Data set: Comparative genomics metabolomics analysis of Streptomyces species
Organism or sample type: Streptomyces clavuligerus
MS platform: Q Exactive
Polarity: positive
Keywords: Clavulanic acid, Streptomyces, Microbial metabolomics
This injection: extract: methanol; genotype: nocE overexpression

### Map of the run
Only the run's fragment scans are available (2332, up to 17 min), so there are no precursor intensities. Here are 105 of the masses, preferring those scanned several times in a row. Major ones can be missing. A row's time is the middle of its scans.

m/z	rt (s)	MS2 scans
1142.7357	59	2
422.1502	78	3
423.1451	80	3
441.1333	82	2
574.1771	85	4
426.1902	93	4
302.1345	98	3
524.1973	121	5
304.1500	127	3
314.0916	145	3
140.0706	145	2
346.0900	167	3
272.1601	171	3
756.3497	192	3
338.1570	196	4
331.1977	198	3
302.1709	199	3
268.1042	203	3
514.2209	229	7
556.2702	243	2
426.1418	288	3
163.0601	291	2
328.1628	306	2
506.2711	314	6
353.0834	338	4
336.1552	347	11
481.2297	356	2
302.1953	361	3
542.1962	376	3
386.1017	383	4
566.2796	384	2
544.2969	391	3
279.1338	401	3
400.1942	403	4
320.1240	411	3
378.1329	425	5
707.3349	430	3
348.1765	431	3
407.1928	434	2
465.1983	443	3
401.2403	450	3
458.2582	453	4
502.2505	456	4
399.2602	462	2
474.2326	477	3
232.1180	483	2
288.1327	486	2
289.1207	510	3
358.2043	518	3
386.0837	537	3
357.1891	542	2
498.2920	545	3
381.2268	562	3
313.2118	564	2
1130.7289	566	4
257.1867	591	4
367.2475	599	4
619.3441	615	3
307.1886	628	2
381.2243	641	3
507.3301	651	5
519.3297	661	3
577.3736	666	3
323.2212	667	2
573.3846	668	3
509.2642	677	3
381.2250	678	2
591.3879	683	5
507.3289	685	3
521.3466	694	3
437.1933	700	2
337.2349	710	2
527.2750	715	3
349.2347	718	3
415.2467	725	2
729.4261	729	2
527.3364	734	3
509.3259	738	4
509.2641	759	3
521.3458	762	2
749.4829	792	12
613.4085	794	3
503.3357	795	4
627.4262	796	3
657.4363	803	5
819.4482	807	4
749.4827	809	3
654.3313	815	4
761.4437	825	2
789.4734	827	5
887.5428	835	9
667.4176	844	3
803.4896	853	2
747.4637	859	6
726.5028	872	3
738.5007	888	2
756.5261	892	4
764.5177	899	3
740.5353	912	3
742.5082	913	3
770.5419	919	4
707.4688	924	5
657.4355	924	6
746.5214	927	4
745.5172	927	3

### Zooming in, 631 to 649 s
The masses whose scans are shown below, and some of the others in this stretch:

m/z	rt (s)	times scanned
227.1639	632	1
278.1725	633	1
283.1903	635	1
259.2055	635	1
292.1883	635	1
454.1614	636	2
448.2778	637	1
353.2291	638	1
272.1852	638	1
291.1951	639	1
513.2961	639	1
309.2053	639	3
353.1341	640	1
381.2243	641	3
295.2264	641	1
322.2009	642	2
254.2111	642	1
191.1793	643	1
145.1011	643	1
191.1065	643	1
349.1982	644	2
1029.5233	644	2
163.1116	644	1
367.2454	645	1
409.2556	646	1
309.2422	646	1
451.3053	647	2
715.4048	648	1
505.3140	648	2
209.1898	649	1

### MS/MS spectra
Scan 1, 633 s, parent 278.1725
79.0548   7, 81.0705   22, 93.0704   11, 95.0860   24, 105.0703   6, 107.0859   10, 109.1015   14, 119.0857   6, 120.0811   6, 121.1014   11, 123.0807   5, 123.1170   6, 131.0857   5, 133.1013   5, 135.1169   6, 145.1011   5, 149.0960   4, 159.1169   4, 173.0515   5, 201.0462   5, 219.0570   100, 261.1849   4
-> By mass alone: 135.1169 C10H15+, 123.1170 C9H15+, 123.0807 C8H11O+, 121.1014 C9H13+, 109.1015 C8H13+, 107.0859 C8H11+, 95.0860 C7H11+, 93.0704 C7H9+, 81.0705 C6H9+, 79.0548 C6H7+.

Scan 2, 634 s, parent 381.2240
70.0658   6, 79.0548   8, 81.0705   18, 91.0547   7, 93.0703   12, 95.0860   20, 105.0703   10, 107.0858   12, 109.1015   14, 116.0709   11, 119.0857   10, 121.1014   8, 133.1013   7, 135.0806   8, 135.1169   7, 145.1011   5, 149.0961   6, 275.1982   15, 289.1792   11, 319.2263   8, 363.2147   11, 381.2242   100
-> Losses from the precursor: H2O to 363.2147. By mass alone: 149.0961 C10H13O+, 145.1011 C11H13+, 135.1169 C10H15+, 135.0806 C9H11O+, 133.1013 C10H13+, 121.1014 C9H13+, 119.0857 C9H11+, 116.0709 C5H10NO2+, 109.1015 C8H13+, 107.0858 C8H11+, 105.0703 C8H9+, 95.0860 C7H11+, 93.0703 C7H9+, 91.0547 C7H7+.

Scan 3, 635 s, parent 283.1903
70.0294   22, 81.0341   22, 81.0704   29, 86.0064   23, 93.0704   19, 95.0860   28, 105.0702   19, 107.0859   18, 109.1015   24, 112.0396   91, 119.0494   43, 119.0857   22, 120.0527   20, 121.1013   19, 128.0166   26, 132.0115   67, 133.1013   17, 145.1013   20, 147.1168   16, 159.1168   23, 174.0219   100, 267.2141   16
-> By mass alone: 147.1168 C11H15+, 133.1013 C10H13+, 121.1013 C9H13+, 119.0857 C9H11+, 109.1015 C8H13+, 107.0859 C8H11+, 105.0702 C8H9+, 95.0860 C7H11+, 93.0704 C7H9+, 81.0704 C6H9+, 81.0341 C5H5O+.

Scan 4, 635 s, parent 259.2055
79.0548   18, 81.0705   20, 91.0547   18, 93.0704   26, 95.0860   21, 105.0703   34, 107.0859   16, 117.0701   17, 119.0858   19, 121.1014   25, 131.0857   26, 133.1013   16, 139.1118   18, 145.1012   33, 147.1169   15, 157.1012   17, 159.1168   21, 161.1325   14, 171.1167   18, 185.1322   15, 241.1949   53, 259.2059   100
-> Composition C18H27O+; not identified further. Class: Fatty Acyls.
Fragment ions: 79.0548 = C6H7+ | 81.0705 = C6H9+ | 91.0547 = C7H7+ | 93.0704 = C7H9+ | 95.0860 = C7H11+ | 105.0703 = C8H9+ | 107.0859 = C8H11+ | 117.0701 = C9H9+ | 119.0858 = C9H11+ | 121.1014 = C9H13+ | 131.0857 = C10H11+ | 133.1013 = C10H13+ | 139.1118 = C9H15O+ | 145.1012 = C11H13+ | 147.1169 = C11H15+ | 157.1012 = C12H13+ | 159.1168 = C12H15+ | 161.1325 = C12H17+ (C6H10O lost) | 171.1167 = C13H15+ (C5H12O lost) | 185.1322 = C14H17+ (C4H10O lost) | 241.1949 = C18H25+ (H2O lost) | 259.2059 = precursor

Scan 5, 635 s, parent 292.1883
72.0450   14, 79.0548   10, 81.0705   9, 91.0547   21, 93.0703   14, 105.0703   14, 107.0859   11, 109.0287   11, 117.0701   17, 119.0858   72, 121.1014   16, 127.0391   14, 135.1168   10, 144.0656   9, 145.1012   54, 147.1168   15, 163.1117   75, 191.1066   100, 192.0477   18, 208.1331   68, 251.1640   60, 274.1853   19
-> By mass alone: 144.0656 C6H10NO3+, 135.1168 C10H15+, 127.0391 C6H7O3+, 121.1014 C9H13+, 107.0859 C8H11+, 93.0703 C7H9+, 91.0547 C7H7+, 81.0705 C6H9+, 79.0548 C6H7+.

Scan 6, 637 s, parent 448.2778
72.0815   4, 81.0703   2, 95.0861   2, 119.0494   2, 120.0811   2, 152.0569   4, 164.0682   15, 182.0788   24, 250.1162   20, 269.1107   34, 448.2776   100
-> By mass alone: 120.0811 C8H10N+. Ranked ion formulas (unconfirmed): C22H39N3NaO5+, score 0.10.

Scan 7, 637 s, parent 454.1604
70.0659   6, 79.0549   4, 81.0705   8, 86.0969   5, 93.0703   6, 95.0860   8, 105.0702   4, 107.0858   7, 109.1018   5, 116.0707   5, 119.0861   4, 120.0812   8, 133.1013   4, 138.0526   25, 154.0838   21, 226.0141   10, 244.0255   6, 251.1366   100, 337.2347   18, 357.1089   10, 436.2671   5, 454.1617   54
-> C18H29N3NaO7S+; most likely C18H29N3O7S as [M+Na]+. No structure assigned. This scan alone may not settle the call.
Fragment ions: 70.0659 = C4H8N+ | 79.0549 = C6H7+ | 81.0705 = C6H9+ | 86.0969 = C5H12N+ | 93.0703 = C7H9+ | 95.0860 = C7H11+ | 105.0702 = C8H9+ | 107.0858 = C8H11+ | 109.1018 = C8H13+ | 116.0707 = C5H10NO2+ | 119.0861 = C9H11+ | 120.0812 = C8H10N+ | 133.1013 = C10H13+ | 138.0526 = C5H9NNaO2+ | 154.0838 = C6H13NNaO2+ | 244.0255 = C7H11NNaO5S+ | 251.1366 = C11H20N2NaO3+ | 357.1089 = C13H22N2NaO6S+ (C5H7NO lost) | 454.1617 = precursor

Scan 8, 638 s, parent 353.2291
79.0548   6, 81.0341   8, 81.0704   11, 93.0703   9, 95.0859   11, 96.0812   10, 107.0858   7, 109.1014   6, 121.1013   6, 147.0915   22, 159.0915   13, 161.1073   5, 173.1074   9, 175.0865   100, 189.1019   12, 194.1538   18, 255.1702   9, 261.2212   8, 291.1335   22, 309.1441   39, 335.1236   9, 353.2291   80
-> By mass alone: 159.0915 C10H11N2+, 147.0915 C9H11N2+, 121.1013 C9H13+, 109.1014 C8H13+, 107.0858 C8H11+, 96.0812 C6H10N+, 95.0859 C7H11+, 93.0703 C7H9+, 81.0704 C6H9+, 81.0341 C5H5O+, 79.0548 C6H7+.

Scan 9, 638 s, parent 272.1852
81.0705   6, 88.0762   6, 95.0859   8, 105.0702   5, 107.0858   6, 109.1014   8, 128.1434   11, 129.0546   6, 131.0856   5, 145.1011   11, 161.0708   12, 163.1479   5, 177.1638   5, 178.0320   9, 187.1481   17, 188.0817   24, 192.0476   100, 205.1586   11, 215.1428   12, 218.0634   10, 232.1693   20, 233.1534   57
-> Ion formula probably C14H26NO4+. This ion alone may not settle the call. Much of the strong signal is not assigned to this ion.

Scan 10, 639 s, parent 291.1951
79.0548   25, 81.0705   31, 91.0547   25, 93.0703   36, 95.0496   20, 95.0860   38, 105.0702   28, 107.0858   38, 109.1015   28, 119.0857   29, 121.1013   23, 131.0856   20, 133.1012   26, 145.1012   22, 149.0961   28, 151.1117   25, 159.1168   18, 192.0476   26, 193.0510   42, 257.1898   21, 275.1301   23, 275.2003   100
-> Composition C18H27O3+; not identified further.
Fragment ions: 79.0548 = C6H7+ | 81.0705 = C6H9+ | 91.0547 = C7H7+ | 93.0703 = C7H9+ | 95.0496 = C6H7O+ | 95.0860 = C7H11+ | 105.0702 = C8H9+ | 107.0858 = C8H11+ | 109.1015 = C8H13+ | 119.0857 = C9H11+ | 121.1013 = C9H13+ | 131.0856 = C10H11+ | 133.1012 = C10H13+ | 145.1012 = C11H13+ | 149.0961 = C10H13O+ | 151.1117 = C10H15O+ | 159.1168 = C12H15+

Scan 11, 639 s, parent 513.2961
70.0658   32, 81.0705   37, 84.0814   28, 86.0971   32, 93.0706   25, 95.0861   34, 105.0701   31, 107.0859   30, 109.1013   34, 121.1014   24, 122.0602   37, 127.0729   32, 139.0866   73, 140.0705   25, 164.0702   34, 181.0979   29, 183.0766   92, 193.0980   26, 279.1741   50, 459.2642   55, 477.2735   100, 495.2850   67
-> C29H41N2O6+; most likely C29H40N2O6 as [M+H]+. No structure assigned.
Fragment ions: 70.0658 = C4H8N+ | 81.0705 = C6H9+ | 84.0814 = C5H10N+ | 86.0971 = C5H12N+ | 93.0706 = C7H9+ | 95.0861 = C7H11+ | 105.0701 = C8H9+ | 107.0859 = C8H11+ | 109.1013 = C8H13+ | 121.1014 = C9H13+ | 122.0602 = C7H8NO+ | 139.0866 = C7H11N2O+ | 140.0705 = C7H10NO2+ | 164.0702 = C9H10NO2+ | 181.0979 = C9H13N2O2+ | 183.0766 = C8H11N2O3+ | 193.0980 = C10H13N2O2+ | 279.1741 = C20H23O+ | 459.2642 = C29H35N2O3+ (3 H2O lost) | 495.2850 = C29H39N2O5+ (H2O lost)

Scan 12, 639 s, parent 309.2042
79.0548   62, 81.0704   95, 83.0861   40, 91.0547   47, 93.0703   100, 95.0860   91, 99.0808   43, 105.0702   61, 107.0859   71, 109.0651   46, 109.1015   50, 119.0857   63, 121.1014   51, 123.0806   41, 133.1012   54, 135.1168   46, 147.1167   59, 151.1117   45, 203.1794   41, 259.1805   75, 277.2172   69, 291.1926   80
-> By mass alone: 151.1117 C10H15O+, 147.1167 C11H15+, 135.1168 C10H15+, 133.1012 C10H13+, 123.0806 C8H11O+, 121.1014 C9H13+, 119.0857 C9H11+, 109.1015 C8H13+, 109.0651 C7H9O+, 107.0859 C8H11+, 105.0702 C8H9+, 99.0808 C6H11O+, 95.0860 C7H11+, 93.0703 C7H9+, 91.0547 C7H7+, 83.0861 C6H11+, 81.0704 C6H9+, 79.0548 C6H7+.

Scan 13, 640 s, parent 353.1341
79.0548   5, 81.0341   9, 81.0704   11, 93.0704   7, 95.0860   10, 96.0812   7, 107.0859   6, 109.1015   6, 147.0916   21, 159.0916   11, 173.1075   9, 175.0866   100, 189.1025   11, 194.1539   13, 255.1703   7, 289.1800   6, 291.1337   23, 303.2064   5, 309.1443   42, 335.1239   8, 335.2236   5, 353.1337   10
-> [M+H]+ of C16H20N2O7, probably Cc1cc2nc(C(=O)O)c(=O)n(CC(O)C(O)C(O)CO)c2cc1C.
Chance of each structure for C16H20N2O7 [M+H]+: 74% Cc1cc2nc(C(=O)O)c(=O)n(CC(O)C(O)C(O)CO)c2cc1C | 3% Cc1cc2[nH]c(=O)c(C(=O)O)nc2c(CC(O)C(O)C(O)CO)c1C | 23% not listed
Fragment ions: 79.0548 = C6H7+ | 81.0341 = C5H5O+ | 81.0704 = C6H9+ | 93.0704 = C7H9+ | 95.0860 = C7H11+ | 96.0812 = C6H10N+ | 107.0859 = C8H11+ | 109.1015 = C8H13+ | 147.0916 = C9H11N2+ | 159.0916 = C10H11N2+ | 173.1075 = C11H13N2+ | 175.0866 = C10H11N2O+ | 189.1025 = C11H13N2O+ | 291.1337 = C15H19N2O4+ (CH2O3 lost) | 309.1443 = C15H21N2O5+ (CO2 lost) | 335.1239 = C16H19N2O6+ (H2O lost) | 353.1337 = precursor

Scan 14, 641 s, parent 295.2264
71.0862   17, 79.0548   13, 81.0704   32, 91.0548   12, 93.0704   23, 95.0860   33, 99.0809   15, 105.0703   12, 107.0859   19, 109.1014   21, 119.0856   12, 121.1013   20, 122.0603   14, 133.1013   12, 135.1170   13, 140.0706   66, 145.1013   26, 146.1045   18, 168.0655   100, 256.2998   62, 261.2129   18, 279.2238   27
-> C18H31O3+; most likely C18H30O3 as [M+H]+. No structure assigned. Much of the strong signal is not assigned to this ion.

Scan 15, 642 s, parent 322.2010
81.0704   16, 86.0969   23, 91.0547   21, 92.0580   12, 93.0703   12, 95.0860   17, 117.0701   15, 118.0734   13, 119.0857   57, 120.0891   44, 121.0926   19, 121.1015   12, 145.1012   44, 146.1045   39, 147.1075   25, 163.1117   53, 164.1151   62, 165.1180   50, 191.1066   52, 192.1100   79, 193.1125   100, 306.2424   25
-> Composition C18H28NO4+; not identified further. Much of the strong signal is not assigned to this ion.

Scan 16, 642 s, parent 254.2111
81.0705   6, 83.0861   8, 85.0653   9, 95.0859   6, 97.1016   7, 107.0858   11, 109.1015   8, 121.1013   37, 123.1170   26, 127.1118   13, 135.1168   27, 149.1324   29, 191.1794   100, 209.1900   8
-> Composition C15H28NO2+; not identified further.
Fragment ions: 81.0705 = C6H9+ | 83.0861 = C6H11+ | 85.0653 = C5H9O+ | 95.0859 = C7H11+ | 97.1016 = C7H13+ | 107.0858 = C8H11+ | 109.1015 = C8H13+ | 121.1013 = C9H13+ | 123.1170 = C9H15+ | 127.1118 = C8H15O+ | 135.1168 = C10H15+ | 149.1324 = C11H17+ | 191.1794 = C14H23+ (CH5NO2 lost) | 209.1900 = C14H25O+ (CH3NO lost)

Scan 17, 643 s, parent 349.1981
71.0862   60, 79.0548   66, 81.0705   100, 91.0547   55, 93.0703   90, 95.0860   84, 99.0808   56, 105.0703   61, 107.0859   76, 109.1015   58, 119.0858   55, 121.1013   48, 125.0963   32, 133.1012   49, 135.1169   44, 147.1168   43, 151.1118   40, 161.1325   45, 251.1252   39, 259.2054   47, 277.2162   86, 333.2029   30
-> C18H30NaO5+; most likely C18H30O5 as [M+Na]+. No structure assigned. Class: Prenol lipids. This scan alone may not settle the call.
Fragment ions: 71.0862 = C5H11+ | 79.0548 = C6H7+ | 81.0705 = C6H9+ | 91.0547 = C7H7+ | 93.0703 = C7H9+ | 95.0860 = C7H11+ | 99.0808 = C6H11O+ | 105.0703 = C8H9+ | 107.0859 = C8H11+ | 109.1015 = C8H13+ | 119.0858 = C9H11+ | 121.1013 = C9H13+ | 125.0963 = C8H13O+ | 133.1012 = C10H13+ | 135.1169 = C10H15+ | 147.1168 = C11H15+ | 151.1118 = C10H15O+ | 161.1325 = C12H17+ | 251.1252 = C12H20NaO4+ (C6H10O lost)

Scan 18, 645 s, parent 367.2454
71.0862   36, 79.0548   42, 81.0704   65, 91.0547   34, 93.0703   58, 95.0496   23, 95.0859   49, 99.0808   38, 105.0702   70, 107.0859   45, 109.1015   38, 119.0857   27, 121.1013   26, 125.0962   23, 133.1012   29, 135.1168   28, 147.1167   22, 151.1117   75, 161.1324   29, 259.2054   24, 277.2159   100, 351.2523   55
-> By mass alone: 161.1324 C12H17+, 151.1117 C10H15O+, 147.1167 C11H15+, 135.1168 C10H15+, 133.1012 C10H13+, 125.0962 C8H13O+, 121.1013 C9H13+, 119.0857 C9H11+, 109.1015 C8H13+, 107.0859 C8H11+, 105.0702 C8H9+, 99.0808 C6H11O+, 95.0859 C7H11+, 95.0496 C6H7O+, 93.0703 C7H9+, 91.0547 C7H7+, 81.0704 C6H9+, 79.0548 C6H7+. Ranked ion formulas (unconfirmed): C19H36NaO5+, score 0.11.

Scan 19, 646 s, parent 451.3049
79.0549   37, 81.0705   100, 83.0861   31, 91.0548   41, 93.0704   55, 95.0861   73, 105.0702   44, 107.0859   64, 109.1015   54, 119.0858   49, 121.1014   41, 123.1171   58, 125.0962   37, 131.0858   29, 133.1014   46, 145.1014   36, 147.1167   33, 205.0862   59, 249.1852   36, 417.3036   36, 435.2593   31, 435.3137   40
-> By mass alone: 147.1167 C11H15+, 145.1014 C11H13+, 133.1014 C10H13+, 131.0858 C10H11+, 125.0962 C8H13O+, 123.1171 C9H15+, 121.1014 C9H13+, 119.0858 C9H11+, 109.1015 C8H13+, 107.0859 C8H11+, 105.0702 C8H9+, 95.0861 C7H11+, 93.0704 C7H9+, 91.0548 C7H7+, 83.0861 C6H11+, 81.0705 C6H9+.

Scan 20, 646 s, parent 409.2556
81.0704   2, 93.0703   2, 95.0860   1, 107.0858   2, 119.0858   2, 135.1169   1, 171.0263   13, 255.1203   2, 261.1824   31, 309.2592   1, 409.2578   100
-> By mass alone: 119.0858 C9H11+, 107.0858 C8H11+, 93.0703 C7H9+, 81.0704 C6H9+. Ranked ion formulas (unconfirmed): C21H38NaO6+, score 0.27.

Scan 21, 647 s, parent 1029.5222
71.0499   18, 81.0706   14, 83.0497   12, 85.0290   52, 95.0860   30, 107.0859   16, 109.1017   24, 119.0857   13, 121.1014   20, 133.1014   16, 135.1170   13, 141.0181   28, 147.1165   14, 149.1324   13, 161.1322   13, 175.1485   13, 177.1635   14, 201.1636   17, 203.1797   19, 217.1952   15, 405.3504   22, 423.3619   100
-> [M+H]+ of C51H80O21; probably Pisumsaponin I, CC1OC(OC2C(OC3C(OC4CCC5(C)C(CCC6(C)C5CC=C5C7CC(C)(C)CC(OC(=O)CC(=O)O)C7(C)CCC56C)C4(C)CO)OC(C(=O)O)C(O)C3O)OC(CO)C(O)C2O)C(O)C(O)C1O or a near isomer.
Chance of each structure for C51H80O21 [M+H]+: 10% Pisumsaponin I, CC1OC(OC2C(OC3C(OC4CCC5(C)C(CCC6(C)C5CC=C5C7CC(C)(C)CC(OC(=O)CC(=O)O)C7(C)CCC56C)C4(C)CO)OC(C(=O)O)C(O)C3O)OC(CO)C(O)C2O)C(O)C(O)C1O | 90% not listed
Fragment ions: 71.0499 = C4H7O+ | 81.0706 = C6H9+ | 83.0497 = C5H7O+ | 85.0290 = C4H5O2+ | 95.0860 = C7H11+ | 107.0859 = C8H11+ | 109.1017 = C8H13+ | 119.0857 = C9H11+ | 121.1014 = C9H13+ | 133.1014 = C10H13+ | 135.1170 = C10H15+ | 141.0181 = C6H5O4+ | 147.1165 = C11H15+ | 149.1324 = C11H17+ | 161.1322 = C12H17+ | 175.1485 = C13H19+ | 177.1635 = C13H21+ | 201.1636 = C15H21+ | 203.1797 = C15H23+ | 217.1952 = C16H25+ | 423.3619 = C30H47O+

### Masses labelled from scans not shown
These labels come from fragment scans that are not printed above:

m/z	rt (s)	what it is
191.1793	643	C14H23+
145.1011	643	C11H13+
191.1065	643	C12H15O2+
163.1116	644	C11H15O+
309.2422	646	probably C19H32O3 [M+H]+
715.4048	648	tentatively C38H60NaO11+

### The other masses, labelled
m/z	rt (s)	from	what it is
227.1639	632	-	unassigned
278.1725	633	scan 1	unassigned
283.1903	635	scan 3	unassigned
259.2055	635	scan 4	C18H27O+
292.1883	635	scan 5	unassigned
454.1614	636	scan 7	probably C18H29N3O7S [M+Na]+
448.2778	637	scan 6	unassigned
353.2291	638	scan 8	unassigned
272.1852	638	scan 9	tentatively C14H26NO4+ (the spectrum may be mixed)
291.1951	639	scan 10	C18H27O3+
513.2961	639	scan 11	probably C29H40N2O6 [M+H]+
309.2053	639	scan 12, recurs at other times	unassigned (perhaps background, or a peak's tail)
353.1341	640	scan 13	likely Cc1cc2nc(C(=O)O)c(=O)n(CC(O)C(O)C(O)CO)c2cc1C, C16H20N2O7 [M+H]+
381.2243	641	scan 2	unassigned
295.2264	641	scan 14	probably C18H30O3 [M+H]+ (the spectrum may be mixed)
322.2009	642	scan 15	probably C18H28NO4+ (the spectrum may be mixed)
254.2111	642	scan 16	C15H28NO2+
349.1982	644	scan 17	probably C18H30O5 [M+Na]+
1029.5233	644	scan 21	likely Pisumsaponin I or an isomer, C51H80O21 [M+H]+
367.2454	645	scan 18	unassigned
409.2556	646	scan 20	unassigned
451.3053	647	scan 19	unassigned
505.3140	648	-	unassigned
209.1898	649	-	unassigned